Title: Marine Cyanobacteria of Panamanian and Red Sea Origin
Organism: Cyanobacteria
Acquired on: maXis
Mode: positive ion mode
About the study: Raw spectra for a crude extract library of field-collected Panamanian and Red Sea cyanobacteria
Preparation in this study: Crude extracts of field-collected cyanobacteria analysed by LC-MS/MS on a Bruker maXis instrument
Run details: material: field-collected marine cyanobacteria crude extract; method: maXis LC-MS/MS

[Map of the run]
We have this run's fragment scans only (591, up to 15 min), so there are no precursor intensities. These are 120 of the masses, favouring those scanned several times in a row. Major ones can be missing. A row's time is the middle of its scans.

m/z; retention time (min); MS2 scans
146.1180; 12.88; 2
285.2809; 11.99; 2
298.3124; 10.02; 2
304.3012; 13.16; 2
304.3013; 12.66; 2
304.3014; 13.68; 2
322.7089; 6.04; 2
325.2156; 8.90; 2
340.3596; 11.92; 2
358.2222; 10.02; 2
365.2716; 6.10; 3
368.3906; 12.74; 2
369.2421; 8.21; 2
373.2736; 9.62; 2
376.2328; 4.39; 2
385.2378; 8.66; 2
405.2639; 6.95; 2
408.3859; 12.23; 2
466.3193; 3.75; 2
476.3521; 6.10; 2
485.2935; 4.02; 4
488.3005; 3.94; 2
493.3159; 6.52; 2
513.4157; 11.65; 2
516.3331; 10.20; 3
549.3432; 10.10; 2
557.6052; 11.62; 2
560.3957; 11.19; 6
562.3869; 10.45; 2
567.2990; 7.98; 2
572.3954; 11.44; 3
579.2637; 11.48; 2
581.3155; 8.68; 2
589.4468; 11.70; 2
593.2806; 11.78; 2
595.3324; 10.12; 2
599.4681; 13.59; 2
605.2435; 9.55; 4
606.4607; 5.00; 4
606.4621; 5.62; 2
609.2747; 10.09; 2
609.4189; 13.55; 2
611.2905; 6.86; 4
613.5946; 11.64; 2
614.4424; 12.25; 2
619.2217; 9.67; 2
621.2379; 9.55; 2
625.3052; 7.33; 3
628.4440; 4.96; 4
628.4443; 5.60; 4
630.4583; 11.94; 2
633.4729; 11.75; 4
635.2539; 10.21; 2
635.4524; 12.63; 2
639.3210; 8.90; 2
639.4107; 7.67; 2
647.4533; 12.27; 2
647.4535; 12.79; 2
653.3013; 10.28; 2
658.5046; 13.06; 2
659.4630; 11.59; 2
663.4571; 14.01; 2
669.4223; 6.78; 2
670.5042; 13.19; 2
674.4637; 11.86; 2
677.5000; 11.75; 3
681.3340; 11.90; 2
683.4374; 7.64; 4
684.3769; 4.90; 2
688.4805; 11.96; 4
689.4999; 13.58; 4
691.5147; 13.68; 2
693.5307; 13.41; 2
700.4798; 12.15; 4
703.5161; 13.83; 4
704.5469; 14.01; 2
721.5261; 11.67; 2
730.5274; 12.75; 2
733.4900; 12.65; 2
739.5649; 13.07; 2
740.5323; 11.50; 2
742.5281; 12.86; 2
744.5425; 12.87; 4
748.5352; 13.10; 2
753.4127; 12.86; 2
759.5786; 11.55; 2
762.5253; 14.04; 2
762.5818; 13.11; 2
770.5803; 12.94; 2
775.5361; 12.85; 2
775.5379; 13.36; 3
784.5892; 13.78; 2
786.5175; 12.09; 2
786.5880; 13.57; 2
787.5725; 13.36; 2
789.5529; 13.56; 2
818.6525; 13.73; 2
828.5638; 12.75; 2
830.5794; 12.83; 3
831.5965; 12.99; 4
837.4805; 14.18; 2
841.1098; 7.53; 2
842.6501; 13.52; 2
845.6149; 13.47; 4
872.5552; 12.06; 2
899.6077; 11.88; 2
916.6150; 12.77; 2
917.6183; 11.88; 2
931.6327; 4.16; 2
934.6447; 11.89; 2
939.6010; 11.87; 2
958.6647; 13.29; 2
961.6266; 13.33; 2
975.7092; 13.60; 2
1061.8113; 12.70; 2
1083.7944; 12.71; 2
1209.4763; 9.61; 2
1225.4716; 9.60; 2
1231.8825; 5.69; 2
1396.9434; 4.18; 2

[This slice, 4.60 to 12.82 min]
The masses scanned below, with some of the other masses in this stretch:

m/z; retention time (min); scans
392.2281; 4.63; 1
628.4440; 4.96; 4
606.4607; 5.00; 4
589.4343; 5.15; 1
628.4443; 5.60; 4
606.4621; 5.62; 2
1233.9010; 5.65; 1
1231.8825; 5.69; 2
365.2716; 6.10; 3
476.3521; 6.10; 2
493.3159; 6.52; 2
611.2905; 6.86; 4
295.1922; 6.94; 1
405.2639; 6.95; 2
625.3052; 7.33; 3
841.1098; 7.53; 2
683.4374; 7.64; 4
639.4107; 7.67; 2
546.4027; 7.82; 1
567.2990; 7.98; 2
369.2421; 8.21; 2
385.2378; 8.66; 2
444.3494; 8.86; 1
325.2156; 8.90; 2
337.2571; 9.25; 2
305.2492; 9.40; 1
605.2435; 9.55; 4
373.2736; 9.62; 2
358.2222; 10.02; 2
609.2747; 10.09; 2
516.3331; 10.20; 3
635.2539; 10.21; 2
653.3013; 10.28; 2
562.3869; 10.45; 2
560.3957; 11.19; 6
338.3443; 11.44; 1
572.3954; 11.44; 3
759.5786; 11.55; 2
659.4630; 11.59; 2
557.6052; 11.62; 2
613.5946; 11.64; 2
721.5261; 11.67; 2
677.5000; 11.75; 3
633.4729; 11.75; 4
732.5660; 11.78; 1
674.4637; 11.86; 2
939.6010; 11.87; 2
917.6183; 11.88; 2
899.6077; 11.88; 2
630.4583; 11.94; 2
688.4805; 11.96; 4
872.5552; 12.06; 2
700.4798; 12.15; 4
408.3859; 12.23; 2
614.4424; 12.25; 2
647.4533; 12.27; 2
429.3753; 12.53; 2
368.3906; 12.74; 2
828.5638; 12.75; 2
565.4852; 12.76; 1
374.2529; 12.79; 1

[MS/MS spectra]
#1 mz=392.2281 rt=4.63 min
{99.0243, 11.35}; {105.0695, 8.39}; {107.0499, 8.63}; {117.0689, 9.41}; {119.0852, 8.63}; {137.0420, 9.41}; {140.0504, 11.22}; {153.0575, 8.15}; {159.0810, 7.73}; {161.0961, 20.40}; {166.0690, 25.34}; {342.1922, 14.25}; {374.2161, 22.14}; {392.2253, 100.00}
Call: Ion formula probably C22H34NO3S+. (p = 0.70).
Annotated peaks: 105.0695 C8H9+; 107.0499 C7H7O+; 117.0689 C9H9+; 119.0852 C9H11+; 137.0420 C8H9S+; 140.0504 C10H6N+; 153.0575 C5H13O3S+; 159.0810 C11H11O+; 161.0961 C11H13O+; 166.0690 C9H12NS+; 342.1922 C21H28NOS+; 374.2161 C22H32NO2S+ (H2O lost); 392.2253 C22H34NO3S+ (precursor)

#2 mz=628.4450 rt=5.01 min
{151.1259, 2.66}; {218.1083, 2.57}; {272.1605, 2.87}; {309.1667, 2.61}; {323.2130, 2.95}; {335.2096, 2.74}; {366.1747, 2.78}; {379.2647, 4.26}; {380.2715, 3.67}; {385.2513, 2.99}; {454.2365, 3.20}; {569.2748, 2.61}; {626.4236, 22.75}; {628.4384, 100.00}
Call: The ion is C33H59N5NaO5+. Another ion of the same compound would help confirm this.

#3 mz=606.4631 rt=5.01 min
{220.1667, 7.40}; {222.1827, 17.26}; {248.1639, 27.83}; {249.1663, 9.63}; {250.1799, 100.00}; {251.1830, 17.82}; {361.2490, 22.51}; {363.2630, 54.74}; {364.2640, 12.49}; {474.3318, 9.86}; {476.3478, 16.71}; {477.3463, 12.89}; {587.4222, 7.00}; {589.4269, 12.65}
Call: [M+H]+ of C33H59N5O5; a weak lead is dragonamide B, C#CCCCCC(C)C(=O)N(C)C(C(=O)N(C)C(C(=O)N(C)C(C(=O)N(C)C(C(N)=O)C(C)C)C(C)C)C(C)C)C(C)C or something close to it. (p = 0.52).
Annotated peaks: 220.1667 C9H22N3O3+; 248.1639 C15H22NO2+; 250.1799 C15H24NO2+; 474.3318 C27H44N3O4+; 589.4269 C33H57N4O5+ (NH3 lost)
Ranked candidates: dragonamide B, C#CCCCCC(C)C(=O)N(C)C(C(=O)N(C)C(C(=O)N(C)C(C(=O)N(C)C(C(N)=O)C(C)C)C(C)C)C(C)C)C(C)C as [M+H]+ (36%); C#CCCCCC(C)C(=O)N(C)C(C(=O)N(C)C(C(=O)N(C)C(C(=O)N1CCCC1C(C)=O)C(C)C)C(C)C)C(C)C as [M+NH4]+ (in silico) (6%); not listed (58%)

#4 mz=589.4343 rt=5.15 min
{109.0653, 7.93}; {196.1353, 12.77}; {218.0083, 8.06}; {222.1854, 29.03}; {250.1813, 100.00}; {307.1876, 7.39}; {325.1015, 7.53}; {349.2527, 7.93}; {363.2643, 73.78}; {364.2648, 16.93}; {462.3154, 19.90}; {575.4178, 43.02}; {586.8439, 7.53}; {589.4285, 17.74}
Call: The ion is C33H57N4O5+. Another ion of the same compound would help confirm this. (p = 0.94).
Annotated peaks: 109.0653 C7H9O+; 196.1353 C11H18NO2+; 222.1854 C14H24NO+; 250.1813 C15H24NO2+; 307.1876 C18H27O4+; 349.2527 C20H33N2O3+; 575.4178 C32H55N4O5+ (CH2 lost); 589.4285 C33H57N4O5+ (precursor)

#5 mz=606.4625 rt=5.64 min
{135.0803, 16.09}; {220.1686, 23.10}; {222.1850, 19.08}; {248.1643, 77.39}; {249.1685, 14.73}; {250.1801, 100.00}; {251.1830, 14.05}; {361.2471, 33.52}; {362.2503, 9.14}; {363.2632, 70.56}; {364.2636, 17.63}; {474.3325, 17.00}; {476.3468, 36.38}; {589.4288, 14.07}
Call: [M+H]+ of C33H59N5O5; a weak lead is dragonamide B, C#CCCCCC(C)C(=O)N(C)C(C(=O)N(C)C(C(=O)N(C)C(C(=O)N(C)C(C(N)=O)C(C)C)C(C)C)C(C)C)C(C)C or something close to it. (p = 0.52).
Annotated peaks: 135.0803 C9H11O+; 220.1686 C14H22NO+; 222.1850 C14H24NO+; 248.1643 C15H22NO2+; 250.1801 C15H24NO2+; 474.3325 C27H44N3O4+; 589.4288 C33H57N4O5+ (NH3 lost)
Ranked candidates: dragonamide B, C#CCCCCC(C)C(=O)N(C)C(C(=O)N(C)C(C(=O)N(C)C(C(=O)N(C)C(C(N)=O)C(C)C)C(C)C)C(C)C)C(C)C as [M+H]+ (31%); C#CCCCCC(C)C(=O)N(C)C(C(=O)N(C)C(C(=O)N(C)C(C(=O)N1CCCC1C(C)=O)C(C)C)C(C)C)C(C)C as [M+NH4]+ (in silico) (6%); not listed (63%)

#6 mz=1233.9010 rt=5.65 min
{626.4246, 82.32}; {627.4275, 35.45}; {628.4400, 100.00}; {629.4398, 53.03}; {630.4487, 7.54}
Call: Appears at about the same time as scan 5, and together they fit one molecule, C33H59N5O5, as [M+H]+ there and [2M+Na]+ here. So this ion is probably C66H118N10NaO10+.

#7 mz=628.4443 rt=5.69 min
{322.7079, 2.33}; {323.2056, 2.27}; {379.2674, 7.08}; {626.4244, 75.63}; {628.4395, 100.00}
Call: Appears at about the same time as scan 5, and the two masses fit one molecule, C33H59N5O5, as [M+H]+ there and [M+Na]+ here. So this ion is probably C33H59N5NaO5+.

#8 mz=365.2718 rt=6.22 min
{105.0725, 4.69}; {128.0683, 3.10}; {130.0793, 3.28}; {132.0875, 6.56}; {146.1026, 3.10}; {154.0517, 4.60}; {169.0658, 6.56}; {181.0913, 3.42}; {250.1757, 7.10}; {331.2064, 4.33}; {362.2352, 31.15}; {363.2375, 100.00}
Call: Ion formula probably C22H37O4+. Another ion of the same compound would help confirm this. Much of the strong signal is not assigned to this ion.

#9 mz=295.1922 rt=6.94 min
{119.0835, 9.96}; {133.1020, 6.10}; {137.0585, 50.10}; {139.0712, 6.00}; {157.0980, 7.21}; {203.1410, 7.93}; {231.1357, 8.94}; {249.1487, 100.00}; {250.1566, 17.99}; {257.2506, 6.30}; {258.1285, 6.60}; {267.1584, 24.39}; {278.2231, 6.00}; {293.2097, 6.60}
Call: Ion formula probably C17H27O4+. (p = 0.53).
Annotated peaks: 133.1020 C10H13+; 137.0585 C8H9O2+; 203.1410 C14H19O+ (C3H8O3 lost); 231.1357 C15H19O2+; 249.1487 C15H21O3+ (C2H6O lost); 267.1584 C15H23O4+ (C2H4 lost)

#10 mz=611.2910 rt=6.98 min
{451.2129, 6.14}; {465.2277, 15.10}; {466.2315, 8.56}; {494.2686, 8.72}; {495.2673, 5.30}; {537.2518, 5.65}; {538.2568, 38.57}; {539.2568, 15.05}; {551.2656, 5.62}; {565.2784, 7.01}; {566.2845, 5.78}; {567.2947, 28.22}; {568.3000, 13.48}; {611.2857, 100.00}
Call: Likely formula C35H38N4O6 ([M+H]+, ion C35H39N4O6+). (p = 0.95).
Annotated peaks: 495.2673 C32H35N2O3+; 537.2518 C32H33N4O4+ (C3H6O2 lost); 538.2568 C34H36NO5+ (CH3N3O lost); 539.2568 C33H35N2O5+ (C2H4N2O lost); 551.2656 C33H35N4O4+ (C2H4O2 lost); 565.2784 C34H37N4O4+ (CH2O2 lost); 567.2947 C34H39N4O4+ (CO2 lost); 611.2857 C35H39N4O6+ (precursor)

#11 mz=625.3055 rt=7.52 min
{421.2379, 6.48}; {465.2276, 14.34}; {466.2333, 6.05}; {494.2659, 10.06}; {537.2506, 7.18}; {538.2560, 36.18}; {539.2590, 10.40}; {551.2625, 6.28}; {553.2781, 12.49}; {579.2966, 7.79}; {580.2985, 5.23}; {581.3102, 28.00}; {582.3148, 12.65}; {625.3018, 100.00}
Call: Likely formula C36H40N4O6 ([M+H]+, ion C36H41N4O6+). (p = 0.93). Class: Tetrapyrroles and derivatives.
Annotated peaks: 537.2506 C32H33N4O4+ (C4H8O2 lost); 538.2560 C34H36NO5+ (C2H5N3O lost); 551.2625 C33H35N4O4+ (C3H6O2 lost); 553.2781 C33H37N4O4+ (C3H4O2 lost); 579.2966 C35H39N4O4+ (CH2O2 lost); 581.3102 C35H41N4O4+ (CO2 lost); 625.3018 C36H41N4O6+ (precursor)

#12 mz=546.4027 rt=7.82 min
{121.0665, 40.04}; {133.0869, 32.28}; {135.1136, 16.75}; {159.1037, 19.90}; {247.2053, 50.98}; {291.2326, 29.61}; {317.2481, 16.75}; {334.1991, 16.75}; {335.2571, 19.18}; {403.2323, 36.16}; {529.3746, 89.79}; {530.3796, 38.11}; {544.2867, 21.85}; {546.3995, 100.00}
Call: Ion formula probably C29H56NO8+. (p = 0.58).
Annotated peaks: 121.0665 C8H9O+; 247.2053 C17H27O+; 291.2326 C19H31O2+; 403.2323 C20H35O8+; 529.3746 C29H53O8+ (NH3 lost); 546.3995 C29H56NO8+ (precursor)

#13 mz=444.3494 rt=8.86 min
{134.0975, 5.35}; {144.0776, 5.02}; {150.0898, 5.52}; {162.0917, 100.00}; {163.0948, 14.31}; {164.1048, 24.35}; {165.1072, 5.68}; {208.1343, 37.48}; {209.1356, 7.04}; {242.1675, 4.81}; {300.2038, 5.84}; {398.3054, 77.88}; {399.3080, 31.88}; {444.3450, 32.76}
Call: Ion formula probably C28H46NO3+. (p = 0.55).
Annotated peaks: 134.0975 C9H12N+; 150.0898 C9H12NO+; 162.0917 C10H12NO+; 208.1343 C12H18NO2+; 398.3054 C26H40NO2+ (C2H6O lost); 444.3450 C28H46NO3+ (precursor)

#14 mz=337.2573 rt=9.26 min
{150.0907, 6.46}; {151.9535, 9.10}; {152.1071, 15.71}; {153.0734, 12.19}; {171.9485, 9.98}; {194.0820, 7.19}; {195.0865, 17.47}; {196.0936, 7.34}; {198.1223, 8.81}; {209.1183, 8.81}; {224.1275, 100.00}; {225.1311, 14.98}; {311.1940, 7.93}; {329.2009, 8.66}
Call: Ion formula probably C20H34NO3+. What was isolated is the M+1 isotope of that ion. (p = 0.78)

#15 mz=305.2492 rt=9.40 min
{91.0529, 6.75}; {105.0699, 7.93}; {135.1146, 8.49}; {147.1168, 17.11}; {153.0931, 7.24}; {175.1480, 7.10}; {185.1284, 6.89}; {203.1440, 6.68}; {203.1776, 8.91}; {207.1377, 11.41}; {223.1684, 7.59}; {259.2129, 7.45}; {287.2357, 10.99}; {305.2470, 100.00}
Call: The ion is C20H33O2+. (p = 1.00).
Annotated peaks: 91.0529 C7H7+; 105.0699 C8H9+; 147.1168 C11H15+; 175.1480 C13H19+; 203.1440 C14H19O+; 203.1776 C15H23+; 207.1377 C13H19O2+ (C7H14 lost); 223.1684 C14H23O2+ (C6H10 lost); 287.2357 C20H31O+ (H2O lost); 305.2470 C20H33O2+ (precursor)

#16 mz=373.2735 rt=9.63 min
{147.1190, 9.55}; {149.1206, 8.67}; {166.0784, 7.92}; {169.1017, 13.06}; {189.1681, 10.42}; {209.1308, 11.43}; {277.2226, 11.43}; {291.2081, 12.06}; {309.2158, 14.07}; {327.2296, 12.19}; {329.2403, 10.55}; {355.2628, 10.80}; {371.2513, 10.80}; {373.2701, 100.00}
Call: Ion formula probably C24H37O3+.

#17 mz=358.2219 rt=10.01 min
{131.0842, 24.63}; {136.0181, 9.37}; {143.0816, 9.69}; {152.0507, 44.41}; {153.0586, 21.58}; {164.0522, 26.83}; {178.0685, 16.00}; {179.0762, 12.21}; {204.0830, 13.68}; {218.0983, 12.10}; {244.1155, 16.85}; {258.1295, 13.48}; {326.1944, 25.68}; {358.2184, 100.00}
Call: Likely formula C22H31NOS ([M+H]+, ion C22H32NOS+). This scan alone may not settle the call. (p = 0.74).
Annotated peaks: 131.0842 C10H11+; 152.0507 C11H6N+; 164.0522 C9H10NS+; 178.0685 C10H12NS+; 204.0830 C12H14NS+; 218.0983 C13H16NS+; 244.1155 C15H18NS+; 258.1295 C16H20NS+; 326.1944 C21H28NS+ (CH4O lost); 358.2184 C22H32NOS+ (precursor)
Ranked candidates for C22H31NOS [M+H]+: C=CCC(CCC=CC=CCCC=Cc1csc(C2CC2C)n1)OC (in silico) (8%); C=CCC(O)CCC(C)=CC=CCCC=Cc1csc(C2CC2C)n1 (7%); not listed (85%)

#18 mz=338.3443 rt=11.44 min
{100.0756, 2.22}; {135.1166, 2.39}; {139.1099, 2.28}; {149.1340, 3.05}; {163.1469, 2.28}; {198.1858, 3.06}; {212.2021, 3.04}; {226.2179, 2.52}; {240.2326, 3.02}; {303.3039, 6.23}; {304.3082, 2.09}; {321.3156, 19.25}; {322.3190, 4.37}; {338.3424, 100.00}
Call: [M+H]+ of FA 22:1 amide, C22H43NO. (p = 0.94).
Annotated peaks: 100.0756 C5H10NO+; 135.1166 C10H15+; 149.1340 C11H17+; 163.1469 C12H19+; 198.1858 C12H24NO+; 212.2021 C13H26NO+; 226.2179 C14H28NO+; 240.2326 C15H30NO+ (C7H14 lost); 303.3039 C22H39+ (H2O + NH3 lost); 321.3156 C22H41O+ (NH3 lost); 338.3424 C22H44NO+ (precursor)

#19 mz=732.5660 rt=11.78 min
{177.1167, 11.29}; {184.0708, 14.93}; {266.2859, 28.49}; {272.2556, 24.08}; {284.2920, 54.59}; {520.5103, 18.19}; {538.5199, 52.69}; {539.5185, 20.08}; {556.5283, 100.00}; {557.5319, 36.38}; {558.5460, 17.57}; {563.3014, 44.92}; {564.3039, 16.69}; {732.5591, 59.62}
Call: Likely formula C40H77NO10 ([M+H]+, ion C40H78NO10+). (p = 0.93).
Annotated peaks: 266.2859 C18H36N+; 272.2556 C16H34NO2+; 284.2920 C18H38NO+; 520.5103 C34H66NO2+; 538.5199 C34H68NO3+; 539.5185 C38H67O+; 556.5283 C34H70NO4+; 558.5460 C34H72NO4+; 732.5591 C40H78NO10+ (precursor)
Ranked candidates for C40H77NO10 [M+H]+: CCCCCCCCCCCCCCCC(O)C(COC1OC(C(=O)O)C(O)C(O)C1O)NC(=O)C(O)CCCCCCCCCCCCCC (in silico) (22%); not listed (78%)

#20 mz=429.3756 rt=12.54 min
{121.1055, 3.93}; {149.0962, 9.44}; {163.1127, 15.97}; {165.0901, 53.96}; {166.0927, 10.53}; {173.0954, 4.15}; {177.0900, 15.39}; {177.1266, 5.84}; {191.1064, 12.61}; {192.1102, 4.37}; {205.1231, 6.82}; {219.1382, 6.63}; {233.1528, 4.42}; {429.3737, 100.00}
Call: The ion is C29H49O2+. (p = 0.97). Class: Prenol lipids.
Annotated peaks: 149.0962 C10H13O+; 163.1127 C11H15O+; 165.0901 C10H13O2+; 173.0954 C12H13O+; 177.0900 C11H13O2+; 177.1266 C12H17O+; 191.1064 C12H15O2+; 205.1231 C13H17O2+; 219.1382 C14H19O2+; 233.1528 C15H21O2+; 429.3737 C29H49O2+ (precursor)

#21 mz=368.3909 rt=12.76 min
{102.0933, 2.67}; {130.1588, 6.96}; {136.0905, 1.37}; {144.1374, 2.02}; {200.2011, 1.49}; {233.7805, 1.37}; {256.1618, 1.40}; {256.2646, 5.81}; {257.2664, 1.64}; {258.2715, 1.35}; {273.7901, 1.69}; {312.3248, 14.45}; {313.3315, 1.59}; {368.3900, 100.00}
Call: Likely formula C24H49NO ([M+H]+, ion C24H50NO+). (p = 0.94).
Annotated peaks: 102.0933 C5H12NO+; 130.1588 C8H20N+; 144.1374 C8H18NO+; 200.2011 C12H26NO+; 256.2646 C16H34NO+; 312.3248 C20H42NO+ (C4H8 lost); 368.3900 C24H50NO+ (precursor)
Ranked candidates for C24H49NO [M+H]+: N,N-dibutylhexadecanamide, CCCCCCCCCCCCCCCC(=O)N(CCCC)CCCC (29%); CCCCCCCCCCCCCCCC(=O)N(CC(C)C)CC(C)C (in silico) (10%); not listed (61%)

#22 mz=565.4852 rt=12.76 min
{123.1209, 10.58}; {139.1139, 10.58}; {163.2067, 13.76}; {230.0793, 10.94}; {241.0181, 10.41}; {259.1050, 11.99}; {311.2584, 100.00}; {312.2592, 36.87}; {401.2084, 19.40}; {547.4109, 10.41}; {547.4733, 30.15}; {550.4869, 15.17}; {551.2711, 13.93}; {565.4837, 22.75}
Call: Ion formula probably C35H65O5+.

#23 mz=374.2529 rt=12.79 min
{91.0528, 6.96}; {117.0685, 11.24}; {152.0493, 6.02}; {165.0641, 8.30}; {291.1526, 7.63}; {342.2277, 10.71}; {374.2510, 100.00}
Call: Tentatively Curacin A, C=CCC(CCC(C)=CC=CCCC=CC1CSC(C2CC2C)=N1)OC (C23H35NOS, [M+H]+). (p = 0.51).
Annotated peaks: 91.0528 C7H7+; 117.0685 C9H9+; 152.0493 C11H6N+; 342.2277 C22H32NS+ (CH4O lost); 374.2510 C23H36NOS+ (precursor)
Ranked candidates for C23H35NOS [M+H]+: Curacin A, C=CCC(CCC(C)=CC=CCCC=CC1CSC(C2CC2C)=N1)OC (51%); C=CCCC1=NC(C=CCCC=CC=C(C)CCC(CC=C)OC)CS1 (3%); not listed (46%)

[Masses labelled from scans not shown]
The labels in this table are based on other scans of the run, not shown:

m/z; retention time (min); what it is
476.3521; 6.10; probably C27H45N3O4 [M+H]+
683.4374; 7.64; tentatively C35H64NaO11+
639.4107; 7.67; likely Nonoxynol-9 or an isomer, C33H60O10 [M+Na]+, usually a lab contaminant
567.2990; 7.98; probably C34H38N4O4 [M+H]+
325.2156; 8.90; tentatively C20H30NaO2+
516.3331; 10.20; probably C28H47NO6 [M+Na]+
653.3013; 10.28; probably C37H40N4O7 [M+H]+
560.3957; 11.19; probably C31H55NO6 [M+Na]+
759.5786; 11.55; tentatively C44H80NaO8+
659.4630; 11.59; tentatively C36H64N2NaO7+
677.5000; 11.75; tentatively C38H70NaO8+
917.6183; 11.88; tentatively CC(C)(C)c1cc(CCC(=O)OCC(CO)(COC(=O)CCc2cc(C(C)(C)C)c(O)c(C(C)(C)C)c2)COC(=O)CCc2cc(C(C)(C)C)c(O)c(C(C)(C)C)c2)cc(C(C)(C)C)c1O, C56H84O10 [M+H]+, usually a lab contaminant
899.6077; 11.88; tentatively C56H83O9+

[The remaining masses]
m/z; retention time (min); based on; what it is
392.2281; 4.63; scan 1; tentatively C22H34NO3S+
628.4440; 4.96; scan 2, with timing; probably [M+Na]+ of the molecule that gives 606.4607 (tentatively dragonamide B or an isomer)
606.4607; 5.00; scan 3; tentatively dragonamide B or an isomer, C33H59N5O5 [M+H]+
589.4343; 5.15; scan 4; probably C33H57N4O5+
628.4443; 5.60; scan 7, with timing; probably [M+Na]+ of the molecule that gives 606.4621 (tentatively dragonamide B or an isomer)
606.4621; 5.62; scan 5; tentatively dragonamide B or an isomer, C33H59N5O5 [M+H]+
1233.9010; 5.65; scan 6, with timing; probably [2M+Na]+ of the molecule that gives 606.4621 (tentatively dragonamide B or an isomer)
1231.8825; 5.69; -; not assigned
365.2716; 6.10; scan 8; tentatively C22H37O4+ (the spectrum may be mixed)
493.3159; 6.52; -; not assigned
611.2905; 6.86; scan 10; probably C35H38N4O6 [M+H]+
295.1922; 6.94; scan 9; tentatively C17H27O4+
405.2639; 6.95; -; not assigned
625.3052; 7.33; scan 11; probably C36H40N4O6 [M+H]+
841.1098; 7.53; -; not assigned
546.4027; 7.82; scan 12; tentatively C29H56NO8+
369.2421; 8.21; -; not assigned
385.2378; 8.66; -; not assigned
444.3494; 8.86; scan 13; tentatively C28H46NO3+
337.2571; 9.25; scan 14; perhaps an isotope peak of C20H34NO3+
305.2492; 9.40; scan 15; C20H33O2+
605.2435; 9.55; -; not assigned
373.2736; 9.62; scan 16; tentatively C24H37O3+
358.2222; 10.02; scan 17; probably C22H31NOS [M+H]+
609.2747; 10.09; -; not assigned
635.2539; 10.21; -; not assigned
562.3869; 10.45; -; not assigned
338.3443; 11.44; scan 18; FA 22:1 amide, C22H43NO [M+H]+, usually a lab contaminant
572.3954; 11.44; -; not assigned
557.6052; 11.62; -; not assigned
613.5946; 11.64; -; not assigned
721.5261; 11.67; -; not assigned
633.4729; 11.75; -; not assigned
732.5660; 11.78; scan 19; probably C40H77NO10 [M+H]+
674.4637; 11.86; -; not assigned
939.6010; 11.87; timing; probably [M+Na]+ of the molecule that gives 917.6183 (C56H84O10), usually a lab contaminant
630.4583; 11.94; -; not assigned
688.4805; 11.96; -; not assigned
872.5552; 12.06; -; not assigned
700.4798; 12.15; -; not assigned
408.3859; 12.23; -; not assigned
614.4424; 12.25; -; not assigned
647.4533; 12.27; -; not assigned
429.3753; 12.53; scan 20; C29H49O2+
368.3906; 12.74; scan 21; probably C24H49NO [M+H]+
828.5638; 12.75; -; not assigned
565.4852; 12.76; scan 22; tentatively C35H65O5+
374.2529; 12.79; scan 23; tentatively Curacin A, C23H35NOS [M+H]+

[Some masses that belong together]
- At 5.00 min, 2 masses probably come from one molecule, tentatively dragonamide B or an isomer (C33H59N5O5): 606.4607 [M+H]+ and 628.4440 [M+Na]+.
- At 5.62 min, 3 masses probably come from one molecule, tentatively dragonamide B or an isomer (C33H59N5O5): 606.4621 [M+H]+, 628.4443 [M+Na]+ and 1233.9010 [2M+Na]+.
- At 11.88 min, 2 masses probably come from one molecule, tentatively CC(C)(C)c1cc(CCC(=O)OCC(CO)(COC(=O)CCc2cc(C(C)(C)C)c(O)c(C(C)(C)C)c2)COC(=O)CCc2cc(C(C)(C)C)c(O)c(C(C)(C)C)c2)cc(C(C)(C)C)c1O (C56H84O10), usually a lab contaminant: 917.6183 [M+H]+ and 939.6010 [M+Na]+.